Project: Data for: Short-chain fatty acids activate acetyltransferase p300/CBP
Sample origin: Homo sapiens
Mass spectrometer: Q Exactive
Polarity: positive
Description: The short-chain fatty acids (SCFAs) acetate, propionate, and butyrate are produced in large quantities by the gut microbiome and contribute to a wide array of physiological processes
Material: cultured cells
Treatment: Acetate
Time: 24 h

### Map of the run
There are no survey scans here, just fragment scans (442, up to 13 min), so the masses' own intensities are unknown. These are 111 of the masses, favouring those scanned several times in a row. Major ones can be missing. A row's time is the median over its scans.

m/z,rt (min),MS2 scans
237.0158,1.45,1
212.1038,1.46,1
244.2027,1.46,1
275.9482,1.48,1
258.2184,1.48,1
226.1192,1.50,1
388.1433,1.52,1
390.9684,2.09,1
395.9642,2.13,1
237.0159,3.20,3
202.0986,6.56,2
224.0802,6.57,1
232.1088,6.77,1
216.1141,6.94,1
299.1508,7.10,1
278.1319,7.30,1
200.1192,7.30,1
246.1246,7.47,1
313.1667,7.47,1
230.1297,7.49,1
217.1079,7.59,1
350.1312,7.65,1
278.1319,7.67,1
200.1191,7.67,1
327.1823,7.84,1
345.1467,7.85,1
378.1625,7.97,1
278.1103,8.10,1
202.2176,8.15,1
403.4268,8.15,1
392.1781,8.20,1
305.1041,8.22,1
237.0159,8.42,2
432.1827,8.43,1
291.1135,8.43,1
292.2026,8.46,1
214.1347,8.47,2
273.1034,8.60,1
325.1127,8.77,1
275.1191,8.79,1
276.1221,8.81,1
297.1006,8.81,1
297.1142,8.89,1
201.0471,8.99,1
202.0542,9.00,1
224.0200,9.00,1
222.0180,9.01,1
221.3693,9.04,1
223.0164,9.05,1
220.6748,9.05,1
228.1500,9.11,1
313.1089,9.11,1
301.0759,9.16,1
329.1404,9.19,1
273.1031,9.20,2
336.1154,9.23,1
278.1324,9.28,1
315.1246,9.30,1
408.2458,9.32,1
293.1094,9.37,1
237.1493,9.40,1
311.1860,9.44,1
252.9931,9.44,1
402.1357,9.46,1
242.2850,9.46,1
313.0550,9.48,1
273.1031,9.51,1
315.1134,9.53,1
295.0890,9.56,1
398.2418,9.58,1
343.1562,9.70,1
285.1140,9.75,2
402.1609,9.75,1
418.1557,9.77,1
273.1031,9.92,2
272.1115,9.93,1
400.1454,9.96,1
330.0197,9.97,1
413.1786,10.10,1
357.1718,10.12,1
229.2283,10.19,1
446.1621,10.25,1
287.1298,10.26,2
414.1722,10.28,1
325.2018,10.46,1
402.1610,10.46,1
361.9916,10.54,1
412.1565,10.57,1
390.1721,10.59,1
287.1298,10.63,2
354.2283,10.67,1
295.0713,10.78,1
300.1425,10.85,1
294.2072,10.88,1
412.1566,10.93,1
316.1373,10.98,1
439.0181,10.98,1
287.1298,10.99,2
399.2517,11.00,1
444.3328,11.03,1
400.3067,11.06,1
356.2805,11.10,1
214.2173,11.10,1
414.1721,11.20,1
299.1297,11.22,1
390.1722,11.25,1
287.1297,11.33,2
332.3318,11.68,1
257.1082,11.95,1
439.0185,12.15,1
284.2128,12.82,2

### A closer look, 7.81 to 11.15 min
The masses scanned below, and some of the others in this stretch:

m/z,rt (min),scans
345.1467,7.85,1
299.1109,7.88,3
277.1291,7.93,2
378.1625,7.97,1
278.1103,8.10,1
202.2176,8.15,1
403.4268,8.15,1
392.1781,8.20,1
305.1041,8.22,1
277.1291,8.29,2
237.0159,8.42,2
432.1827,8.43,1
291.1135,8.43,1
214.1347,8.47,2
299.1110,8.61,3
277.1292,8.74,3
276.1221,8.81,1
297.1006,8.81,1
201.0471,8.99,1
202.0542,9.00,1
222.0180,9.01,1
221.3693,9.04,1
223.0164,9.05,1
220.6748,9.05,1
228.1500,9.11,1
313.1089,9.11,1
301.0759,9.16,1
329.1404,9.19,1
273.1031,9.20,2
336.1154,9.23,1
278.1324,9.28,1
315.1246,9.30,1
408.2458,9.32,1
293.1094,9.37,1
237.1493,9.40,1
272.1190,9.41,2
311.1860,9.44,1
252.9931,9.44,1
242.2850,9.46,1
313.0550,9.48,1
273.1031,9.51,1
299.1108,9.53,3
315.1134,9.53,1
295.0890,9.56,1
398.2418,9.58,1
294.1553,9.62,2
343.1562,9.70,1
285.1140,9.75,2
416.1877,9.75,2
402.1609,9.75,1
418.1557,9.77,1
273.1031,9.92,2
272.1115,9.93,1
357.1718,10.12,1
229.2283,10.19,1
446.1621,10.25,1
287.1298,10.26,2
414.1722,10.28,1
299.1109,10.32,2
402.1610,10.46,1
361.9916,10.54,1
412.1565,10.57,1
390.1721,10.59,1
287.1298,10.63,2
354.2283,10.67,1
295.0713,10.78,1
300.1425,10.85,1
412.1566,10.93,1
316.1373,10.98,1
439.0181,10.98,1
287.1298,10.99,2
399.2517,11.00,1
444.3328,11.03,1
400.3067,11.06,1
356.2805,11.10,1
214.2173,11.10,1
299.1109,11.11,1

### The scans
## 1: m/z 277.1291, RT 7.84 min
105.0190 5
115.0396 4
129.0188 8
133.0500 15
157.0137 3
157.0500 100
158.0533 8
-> C12H20O7, seen as [M+H]+. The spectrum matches Triethyl citrate, CCOC(=O)CC(O)(CC(=O)OCC)C(=O)OCC (MSI level 2).
Annotated peaks:
133.0500: C5H9O4+ (C7H12O3 lost)
129.0188: C5H5O4+ (C7H16O3 lost)
115.0396: C5H7O3+ (C7H14O4 lost)
105.0190: C3H5O4+ (C9H16O3 lost)

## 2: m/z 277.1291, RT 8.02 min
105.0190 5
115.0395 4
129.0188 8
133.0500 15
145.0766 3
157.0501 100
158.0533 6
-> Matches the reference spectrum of Triethyl citrate. Formula C12H20O7, ion [M+H]+, structure CCOC(=O)CC(O)(CC(=O)OCC)C(=O)OCC.
Annotated peaks:
133.0500: C5H9O4+ (C7H12O3 lost)
129.0188: C5H5O4+ (C7H16O3 lost)
115.0395: C5H7O3+ (C7H14O4 lost)
105.0190: C3H5O4+ (C9H16O3 lost)

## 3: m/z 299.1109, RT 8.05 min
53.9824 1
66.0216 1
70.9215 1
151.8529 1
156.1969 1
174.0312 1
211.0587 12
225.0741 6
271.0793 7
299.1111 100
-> [M+Na]+ of C12H20O7: Triethyl citrate, CCOC(=O)CC(O)(CC(=O)OCC)C(=O)OCC.
Annotated peaks:
299.1111: C12H20NaO7+ precursor
271.0793: C10H16NaO7+ (C2H4 lost)
225.0741: C9H14NaO5+ (C3H6O2 lost)
211.0587: C8H12NaO5+ (C4H8O2 lost)
Structure candidates for C12H20O7 [M+Na]+, most likely first:
91% Triethyl citrate, CCOC(=O)CC(O)(CC(=O)OCC)C(=O)OCC
9% something else

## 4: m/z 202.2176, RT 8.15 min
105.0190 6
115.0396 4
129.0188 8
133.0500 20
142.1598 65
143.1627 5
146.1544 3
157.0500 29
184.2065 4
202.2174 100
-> C12H28NO+; most likely C12H27NO as [M+H]+. No structure assigned.
Annotated peaks:
202.2174: C12H28NO+ precursor
184.2065: C12H26N+ (H2O lost)
146.1544: C8H20NO+ (C4H8 lost)
142.1598: C9H20N+ (C3H8O lost)
Structure candidates for C12H27NO [M+H]+, most likely first:
15% 4-(dibutylamino)butan-2-ol, CCCCN(CCCC)CCC(C)O (in silico)
5% 1-(dibutylamino)butan-2-ol, CCCCN(CCCC)CC(O)CC
80% something else

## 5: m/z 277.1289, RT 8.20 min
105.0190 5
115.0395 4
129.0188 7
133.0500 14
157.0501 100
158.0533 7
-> Neutral formula C12H20O7 ([M+H]+); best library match Triethyl citrate, SMILES CCOC(=O)CC(O)(CC(=O)OCC)C(=O)OCC.
Annotated peaks:
133.0500: C5H9O4+ (C7H12O3 lost)
129.0188: C5H5O4+ (C7H16O3 lost)
115.0395: C5H7O3+ (C7H14O4 lost)
105.0190: C3H5O4+ (C9H16O3 lost)

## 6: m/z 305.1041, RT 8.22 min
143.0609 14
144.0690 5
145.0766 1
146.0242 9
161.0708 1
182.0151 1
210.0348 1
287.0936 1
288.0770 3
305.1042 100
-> C17H13N4O2+; most likely C17H12N4O2 as [M+H]+. No structure assigned. Class: Diazanaphthalenes.
Annotated peaks:
305.1042: C17H13N4O2+ precursor
288.0770: C17H10N3O2+ (NH3 lost)
287.0936: C17H11N4O+ (H2O lost)
161.0708: C9H9N2O+ (C8H4N2O lost)
145.0766: C9H9N2+ (C8H4N2O2 lost)
144.0690: C9H8N2+•
143.0609: C9H7N2+ (C8H6N2O2 lost)
Structure candidates for C17H12N4O2 [M+H]+, most likely first:
21% O=c1[nH]c2ccccc2c(=O)n1N=Cc1c[nH]c2ccccc12
13% O=c1[nH]c2ccccc2c(=O)n1Nc1ccc2ccccc2n1 (in silico)
66% something else

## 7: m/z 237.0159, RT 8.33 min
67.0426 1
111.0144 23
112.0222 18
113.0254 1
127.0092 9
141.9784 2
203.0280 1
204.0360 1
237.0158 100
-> C10H9N2OS2+; most likely C10H8N2OS2 as [M+H]+. No structure assigned.
Annotated peaks:
237.0158: C10H9N2OS2+ precursor
203.0280: C10H7N2OS+ (H2S lost)
141.9784: C5H4NS2+ (C5H5NO lost)
127.0092: C5H5NOS+•
112.0222: C5H6NS+ (C5H3NOS lost)
111.0144: C5H5NS+•

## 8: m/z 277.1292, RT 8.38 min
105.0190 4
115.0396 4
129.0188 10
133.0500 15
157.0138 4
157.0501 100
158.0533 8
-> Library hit: Triethyl citrate; C12H20O7; [M+H]+; CCOC(=O)CC(O)(CC(=O)OCC)C(=O)OCC.
Annotated peaks:
133.0500: C5H9O4+ (C7H12O3 lost)
129.0188: C5H5O4+ (C7H16O3 lost)
115.0396: C5H7O3+ (C7H14O4 lost)
105.0190: C3H5O4+ (C9H16O3 lost)

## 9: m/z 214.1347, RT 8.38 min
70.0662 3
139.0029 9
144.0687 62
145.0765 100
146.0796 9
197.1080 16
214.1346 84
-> C13H16N3+; most likely C13H15N3 as [M+H]+. No structure assigned.
Annotated peaks:
214.1346: C13H16N3+ precursor
197.1080: C13H13N2+ (NH3 lost)
145.0765: C9H9N2+ (C4H7N lost)
144.0687: C9H8N2+•

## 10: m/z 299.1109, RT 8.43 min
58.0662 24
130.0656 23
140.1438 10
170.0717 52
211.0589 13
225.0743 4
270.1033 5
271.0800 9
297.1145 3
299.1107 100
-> [M+Na]+ of C12H20O7: Triethyl citrate, CCOC(=O)CC(O)(CC(=O)OCC)C(=O)OCC.
Annotated peaks:
299.1107: C12H20NaO7+ precursor
271.0800: C10H16NaO7+ (C2H4 lost)
225.0743: C9H14NaO5+ (C3H6O2 lost)
211.0589: C8H12NaO5+ (C4H8O2 lost)
Structure candidates for C12H20O7 [M+Na]+, most likely first:
95% Triethyl citrate, CCOC(=O)CC(O)(CC(=O)OCC)C(=O)OCC
5% something else

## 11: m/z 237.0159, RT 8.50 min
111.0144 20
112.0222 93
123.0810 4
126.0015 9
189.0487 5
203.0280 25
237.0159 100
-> C10H9N2OS2+; most likely C10H8N2OS2 as [M+H]+. No structure assigned.
Annotated peaks:
237.0159: C10H9N2OS2+ precursor
203.0280: C10H7N2OS+ (H2S lost)
189.0487: C10H9N2S+ (OS lost)
126.0015: C5H4NOS+ (C5H5NS lost)
112.0222: C5H6NS+ (C5H3NOS lost)
111.0144: C5H5NS+•
Structure candidates for C10H8N2OS2 [M+H]+, most likely first:
46% 2-(pyridin-2-yldisulfanyl)pyridin-3-ol, Oc1cccnc1SSc1ccccn1
13% 6-(pyridin-2-yldisulfanyl)pyridin-3-ol, Oc1ccc(SSc2ccccn2)nc1
41% something else

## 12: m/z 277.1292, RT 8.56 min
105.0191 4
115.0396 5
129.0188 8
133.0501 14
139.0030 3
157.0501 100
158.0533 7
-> Triethyl citrate, C12H20O7, [M+H]+, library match (level 2). SMILES CCOC(=O)CC(O)(CC(=O)OCC)C(=O)OCC.
Annotated peaks:
133.0501: C5H9O4+ (C7H12O3 lost)
129.0188: C5H5O4+ (C7H16O3 lost)
115.0396: C5H7O3+ (C7H14O4 lost)
105.0191: C3H5O4+ (C9H16O3 lost)

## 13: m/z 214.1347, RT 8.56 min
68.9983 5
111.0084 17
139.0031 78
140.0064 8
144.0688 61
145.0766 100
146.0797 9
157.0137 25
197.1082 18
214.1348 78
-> C13H16N3+; most likely C13H15N3 as [M+H]+. No structure assigned.
Annotated peaks:
214.1348: C13H16N3+ precursor
197.1082: C13H13N2+ (NH3 lost)
145.0766: C9H9N2+ (C4H7N lost)
144.0688: C9H8N2+•

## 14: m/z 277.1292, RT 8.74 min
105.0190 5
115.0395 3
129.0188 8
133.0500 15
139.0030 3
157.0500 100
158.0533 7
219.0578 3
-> Neutral formula C12H20O7 ([M+H]+); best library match Triethyl citrate, SMILES C(C(=O)OCC)C(O)(CC(=O)OCC)C(=O)OCC.
Annotated peaks:
133.0500: C5H9O4+ (C7H12O3 lost)
129.0188: C5H5O4+ (C7H16O3 lost)
115.0395: C5H7O3+ (C7H14O4 lost)
105.0190: C3H5O4+ (C9H16O3 lost)

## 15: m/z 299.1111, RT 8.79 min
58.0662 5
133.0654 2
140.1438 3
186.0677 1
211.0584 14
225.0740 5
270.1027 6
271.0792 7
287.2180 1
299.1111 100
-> [M+Na]+ of C12H20O7: Triethyl citrate, CCOC(=O)CC(O)(CC(=O)OCC)C(=O)OCC.
Annotated peaks:
299.1111: C12H20NaO7+ precursor
271.0792: C10H16NaO7+ (C2H4 lost)
225.0740: C9H14NaO5+ (C3H6O2 lost)
211.0584: C8H12NaO5+ (C4H8O2 lost)
133.0654: C9H9O+
Structure candidates for C12H20O7 [M+Na]+, most likely first:
92% Triethyl citrate, CCOC(=O)CC(O)(CC(=O)OCC)C(=O)OCC
8% something else

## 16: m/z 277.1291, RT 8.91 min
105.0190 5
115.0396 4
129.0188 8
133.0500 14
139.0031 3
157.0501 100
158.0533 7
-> Neutral formula C12H20O7 ([M+H]+); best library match Triethyl citrate, SMILES CCOC(=O)CC(O)(CC(=O)OCC)C(=O)OCC.
Annotated peaks:
133.0500: C5H9O4+ (C7H12O3 lost)
129.0188: C5H5O4+ (C7H16O3 lost)
115.0396: C5H7O3+ (C7H14O4 lost)
105.0190: C3H5O4+ (C9H16O3 lost)

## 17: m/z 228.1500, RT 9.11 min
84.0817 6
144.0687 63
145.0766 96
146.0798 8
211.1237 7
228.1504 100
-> C14H18N3+; most likely C14H17N3 as [M+H]+. No structure assigned.
Annotated peaks:
228.1504: C14H18N3+ precursor
211.1237: C14H15N2+ (NH3 lost)
145.0766: C9H9N2+ (C5H9N lost)
144.0687: C9H8N2+•
84.0817: C5H10N+ (C9H8N2 lost)

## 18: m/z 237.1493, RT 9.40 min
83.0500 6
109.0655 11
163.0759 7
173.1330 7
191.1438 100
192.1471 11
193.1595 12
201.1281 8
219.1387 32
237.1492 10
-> C14H21O3+; most likely C14H20O3 as [M+H]+. No structure assigned.
Annotated peaks:
237.1492: C14H21O3+ precursor
219.1387: C14H19O2+ (H2O lost)
201.1281: C14H17O+ (2 H2O lost)
193.1595: C13H21O+ (CO2 lost)
191.1438: C13H19O+ (CH2O2 lost)
173.1330: C13H17+ (CH2O2 + H2O lost)
163.0759: C10H11O2+ (C4H10O lost)
109.0655: C7H9O+ (C7H12O2 lost)
83.0500: C5H7O+ (C9H14O2 lost)

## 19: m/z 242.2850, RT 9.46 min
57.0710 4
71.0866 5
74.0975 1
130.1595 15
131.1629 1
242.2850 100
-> Ion formula C16H36N+; adduct and structure open.
Annotated peaks:
242.2850: C16H36N+ precursor
130.1595: C8H20N+ (C8H16 lost)
74.0975: C4H12N+ (C12H24 lost)
71.0866: C5H11+ (C11H25N lost)
57.0710: C4H9+ (C12H27N lost)

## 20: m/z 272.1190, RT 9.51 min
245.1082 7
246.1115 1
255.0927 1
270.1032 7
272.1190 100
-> C18H14N3+; most likely C18H13N3 as [M+H]+. No structure assigned.

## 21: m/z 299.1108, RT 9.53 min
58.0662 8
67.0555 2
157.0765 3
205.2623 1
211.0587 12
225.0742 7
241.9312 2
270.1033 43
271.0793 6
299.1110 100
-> Ion formula C12H20NaO7+; adduct and structure open.

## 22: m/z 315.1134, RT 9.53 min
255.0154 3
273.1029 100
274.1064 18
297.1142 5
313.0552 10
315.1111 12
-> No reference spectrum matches. Candidate ion formulas, none certain: C20H15N2O2+, score 0.13. Mass differences fit C2H2O to 273.1029.

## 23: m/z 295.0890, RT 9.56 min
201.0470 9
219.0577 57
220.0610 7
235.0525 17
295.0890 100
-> Likely O=P(Oc1ccccc1)(c1ccccc1)c1ccccc1 (C18H15O2P, [M+H]+).
Annotated peaks:
295.0890: C18H16O2P+ precursor
219.0577: C12H12O2P+ (C6H4 lost)
Structure candidates for C18H15O2P [M+H]+, most likely first:
74% O=P(Oc1ccccc1)(c1ccccc1)c1ccccc1
26% something else

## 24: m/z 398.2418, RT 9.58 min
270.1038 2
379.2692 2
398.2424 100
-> Tentative composition C21H33N3NaO3+. Another ion of the same compound would help confirm this.

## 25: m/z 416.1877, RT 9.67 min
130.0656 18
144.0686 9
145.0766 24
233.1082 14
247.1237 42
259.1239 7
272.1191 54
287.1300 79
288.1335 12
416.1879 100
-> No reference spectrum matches. No confident formula. By mass alone: 145.0766 C9H9N2+, 130.0656 C9H8N+.

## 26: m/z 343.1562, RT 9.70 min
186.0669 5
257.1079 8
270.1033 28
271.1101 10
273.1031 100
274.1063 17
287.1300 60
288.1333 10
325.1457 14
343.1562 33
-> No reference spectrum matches. Candidate ion formulas, none certain: C21H19N4O+, score 0.52. The first would be C21H18N4O as [M+H]+. If C21H19N4O+: fragment formulas: 325.1457 C21H17N4+, 287.1300 C18H15N4+, 273.1031 C18H13N2O+, 270.1033 C18H12N3+, 257.1079 C18H13N2+, 186.0669 C10H8N3O+. Mass differences fit H2O to 325.1457.

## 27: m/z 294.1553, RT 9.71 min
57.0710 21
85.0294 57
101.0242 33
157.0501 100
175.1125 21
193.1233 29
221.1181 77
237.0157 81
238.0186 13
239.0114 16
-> C12H24NO7+; most likely C12H20O7 as [M+NH4]+. No structure assigned. Some main peaks are unassigned, so the spectrum may be mixed.

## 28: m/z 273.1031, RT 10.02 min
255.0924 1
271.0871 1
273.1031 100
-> Ion formula C18H13N2O+; adduct and structure open.
Annotated peaks:
273.1031: C18H13N2O+ precursor
255.0924: C18H11N2+ (H2O lost)
Structure candidates for C18H12N2O [M+H]+, most likely first:
8% 5,7-dihydroindolo[2,3-b]carbazol-6-ol, Oc1c2[nH]c3ccccc3c2cc2c1[nH]c1ccccc12
5% O=C1C2=C3Nc4ccccc4C3C=CN2c2ccccc21
87% something else

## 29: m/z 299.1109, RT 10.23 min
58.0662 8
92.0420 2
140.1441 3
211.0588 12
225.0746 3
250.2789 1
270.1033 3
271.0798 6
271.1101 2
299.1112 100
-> [M+Na]+ of C12H20O7: Triethyl citrate, CCOC(=O)CC(O)(CC(=O)OCC)C(=O)OCC.
Annotated peaks:
299.1112: C12H20NaO7+ precursor
271.0798: C10H16NaO7+ (C2H4 lost)
225.0746: C9H14NaO5+ (C3H6O2 lost)
211.0588: C8H12NaO5+ (C4H8O2 lost)
Structure candidates for C12H20O7 [M+Na]+, most likely first:
93% Triethyl citrate, CCOC(=O)CC(O)(CC(=O)OCC)C(=O)OCC
7% something else

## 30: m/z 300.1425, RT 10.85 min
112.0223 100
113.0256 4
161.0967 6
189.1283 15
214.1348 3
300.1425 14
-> C18H22NOS+ fits the precursor's mass; [M+H]+ of C18H21NOS. Structure not assigned.
Annotated peaks:
300.1425: C18H22NOS+ precursor
189.1283: C13H17O+ (C5H5NS lost)
161.0967: C11H13O+ (C7H9NS lost)
112.0223: C5H6NS+ (C13H16O lost)

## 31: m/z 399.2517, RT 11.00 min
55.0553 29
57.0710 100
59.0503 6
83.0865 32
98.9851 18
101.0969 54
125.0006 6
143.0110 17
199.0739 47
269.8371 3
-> C18H39O7P, seen as [M+H]+. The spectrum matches Tri(butoxyethyl)phosphate, CCCCOCCOP(=O)(OCCOCCCC)OCCOCCCC (MSI level 2).
Annotated peaks:
199.0739: C6H16O5P+
143.0110: C2H8O5P+
125.0006: C2H6O4P+
101.0969: C6H13O+ from *CCOCCCC
98.9851: H4O4P+
83.0865: C6H11+
59.0503: C3H7O+
57.0710: C4H9+ from *CCCC
55.0553: C4H7+

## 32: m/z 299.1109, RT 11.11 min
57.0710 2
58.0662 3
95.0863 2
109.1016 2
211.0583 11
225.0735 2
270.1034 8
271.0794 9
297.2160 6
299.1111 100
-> [M+Na]+ of C12H20O7: Triethyl citrate, CCOC(=O)CC(O)(CC(=O)OCC)C(=O)OCC.
Annotated peaks:
299.1111: C12H20NaO7+ precursor
271.0794: C10H16NaO7+ (C2H4 lost)
225.0735: C9H14NaO5+ (C3H6O2 lost)
211.0583: C8H12NaO5+ (C4H8O2 lost)
109.1016: C8H13+ (C4H7NaO7 lost)
95.0863: C7H11+
57.0710: C4H9+
Structure candidates for C12H20O7 [M+Na]+, most likely first:
90% Triethyl citrate, CCOC(=O)CC(O)(CC(=O)OCC)C(=O)OCC
10% something else

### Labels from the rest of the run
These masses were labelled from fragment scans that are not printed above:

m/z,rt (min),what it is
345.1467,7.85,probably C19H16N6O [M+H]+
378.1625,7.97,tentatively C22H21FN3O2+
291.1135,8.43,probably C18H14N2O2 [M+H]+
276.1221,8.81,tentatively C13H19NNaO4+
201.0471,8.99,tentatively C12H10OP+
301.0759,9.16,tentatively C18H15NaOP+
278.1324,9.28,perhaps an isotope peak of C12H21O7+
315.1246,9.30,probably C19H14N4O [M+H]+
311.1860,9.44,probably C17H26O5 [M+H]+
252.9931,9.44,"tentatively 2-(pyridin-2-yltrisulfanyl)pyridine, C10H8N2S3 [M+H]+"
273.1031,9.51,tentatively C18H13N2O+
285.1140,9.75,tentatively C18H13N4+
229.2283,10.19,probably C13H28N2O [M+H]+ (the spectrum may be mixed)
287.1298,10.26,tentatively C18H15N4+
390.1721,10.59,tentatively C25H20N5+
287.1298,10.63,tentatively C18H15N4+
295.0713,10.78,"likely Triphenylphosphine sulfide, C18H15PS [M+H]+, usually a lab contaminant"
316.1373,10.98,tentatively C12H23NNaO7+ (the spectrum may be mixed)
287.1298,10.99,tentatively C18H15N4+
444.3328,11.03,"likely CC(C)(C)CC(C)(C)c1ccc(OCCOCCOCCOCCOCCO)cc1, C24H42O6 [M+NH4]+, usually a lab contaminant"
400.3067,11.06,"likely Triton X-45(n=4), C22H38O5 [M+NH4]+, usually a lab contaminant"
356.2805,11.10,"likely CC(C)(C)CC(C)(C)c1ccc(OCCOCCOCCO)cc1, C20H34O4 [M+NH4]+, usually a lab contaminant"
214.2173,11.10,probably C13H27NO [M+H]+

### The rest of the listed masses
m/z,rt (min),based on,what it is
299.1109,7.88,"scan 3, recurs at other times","Triethyl citrate, C12H20O7 [M+Na]+, usually a lab contaminant (perhaps background, or a peak's tail)"
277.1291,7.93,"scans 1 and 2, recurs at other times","putatively Triethyl citrate, C12H20O7 [M+H]+, usually a lab contaminant (perhaps background, or a peak's tail)"
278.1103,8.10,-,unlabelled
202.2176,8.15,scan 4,probably C12H27NO [M+H]+
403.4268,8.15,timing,probably [2M+H]+ of the molecule that gives 202.2176 (C12H27NO)
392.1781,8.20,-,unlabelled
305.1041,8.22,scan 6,probably C17H12N4O2 [M+H]+
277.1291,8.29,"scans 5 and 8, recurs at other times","putatively Triethyl citrate, C12H20O7 [M+H]+, usually a lab contaminant (perhaps background, or a peak's tail)"
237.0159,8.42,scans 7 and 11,probably C10H8N2OS2 [M+H]+
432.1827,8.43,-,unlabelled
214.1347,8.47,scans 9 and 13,probably C13H15N3 [M+H]+
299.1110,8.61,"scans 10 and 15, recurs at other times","Triethyl citrate, C12H20O7 [M+Na]+, usually a lab contaminant (perhaps background, or a peak's tail)"
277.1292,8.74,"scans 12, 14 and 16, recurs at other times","putatively Triethyl citrate, C12H20O7 [M+H]+, usually a lab contaminant (perhaps background, or a peak's tail)"
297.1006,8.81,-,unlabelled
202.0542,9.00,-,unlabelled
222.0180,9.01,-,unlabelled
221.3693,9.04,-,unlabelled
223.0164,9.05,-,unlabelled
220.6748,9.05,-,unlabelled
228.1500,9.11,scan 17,probably C14H17N3 [M+H]+
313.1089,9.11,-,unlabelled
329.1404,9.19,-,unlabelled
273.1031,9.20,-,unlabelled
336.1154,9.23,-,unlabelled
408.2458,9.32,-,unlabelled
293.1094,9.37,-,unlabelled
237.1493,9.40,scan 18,probably C14H20O3 [M+H]+
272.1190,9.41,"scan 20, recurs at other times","probably C18H13N3 [M+H]+ (perhaps background, or a peak's tail)"
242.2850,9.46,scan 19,C16H36N+
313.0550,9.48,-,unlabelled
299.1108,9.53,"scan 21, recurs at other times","probably C12H20NaO7+ (perhaps background, or a peak's tail)"
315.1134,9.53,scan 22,unlabelled
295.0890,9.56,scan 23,"likely O=P(Oc1ccccc1)(c1ccccc1)c1ccccc1, C18H15O2P [M+H]+, usually a lab contaminant"
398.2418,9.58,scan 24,tentatively C21H33N3NaO3+
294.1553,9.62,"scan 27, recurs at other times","probably C12H20O7 [M+NH4]+ (the spectrum may be mixed) (perhaps background, or a peak's tail)"
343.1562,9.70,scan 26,unlabelled
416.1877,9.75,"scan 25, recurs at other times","unlabelled (perhaps background, or a peak's tail)"
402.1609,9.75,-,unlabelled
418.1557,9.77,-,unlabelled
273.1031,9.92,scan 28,C18H13N2O+
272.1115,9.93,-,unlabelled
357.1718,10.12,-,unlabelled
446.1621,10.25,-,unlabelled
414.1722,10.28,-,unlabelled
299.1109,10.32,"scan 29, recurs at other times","Triethyl citrate, C12H20O7 [M+Na]+, usually a lab contaminant (perhaps background, or a peak's tail)"
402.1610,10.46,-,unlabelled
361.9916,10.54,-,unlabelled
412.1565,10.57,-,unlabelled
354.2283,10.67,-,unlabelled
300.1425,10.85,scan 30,probably C18H21NOS [M+H]+
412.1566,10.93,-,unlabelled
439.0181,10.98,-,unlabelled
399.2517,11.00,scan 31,"putatively Tri(butoxyethyl)phosphate, C18H39O7P [M+H]+, usually a lab contaminant"
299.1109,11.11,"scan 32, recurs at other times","Triethyl citrate, C12H20O7 [M+Na]+, usually a lab contaminant (perhaps background, or a peak's tail)"

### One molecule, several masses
- At 8.15 min, 2 masses probably come from one molecule, C12H27NO: 202.2176 [M+H]+ and 403.4268 [2M+H]+.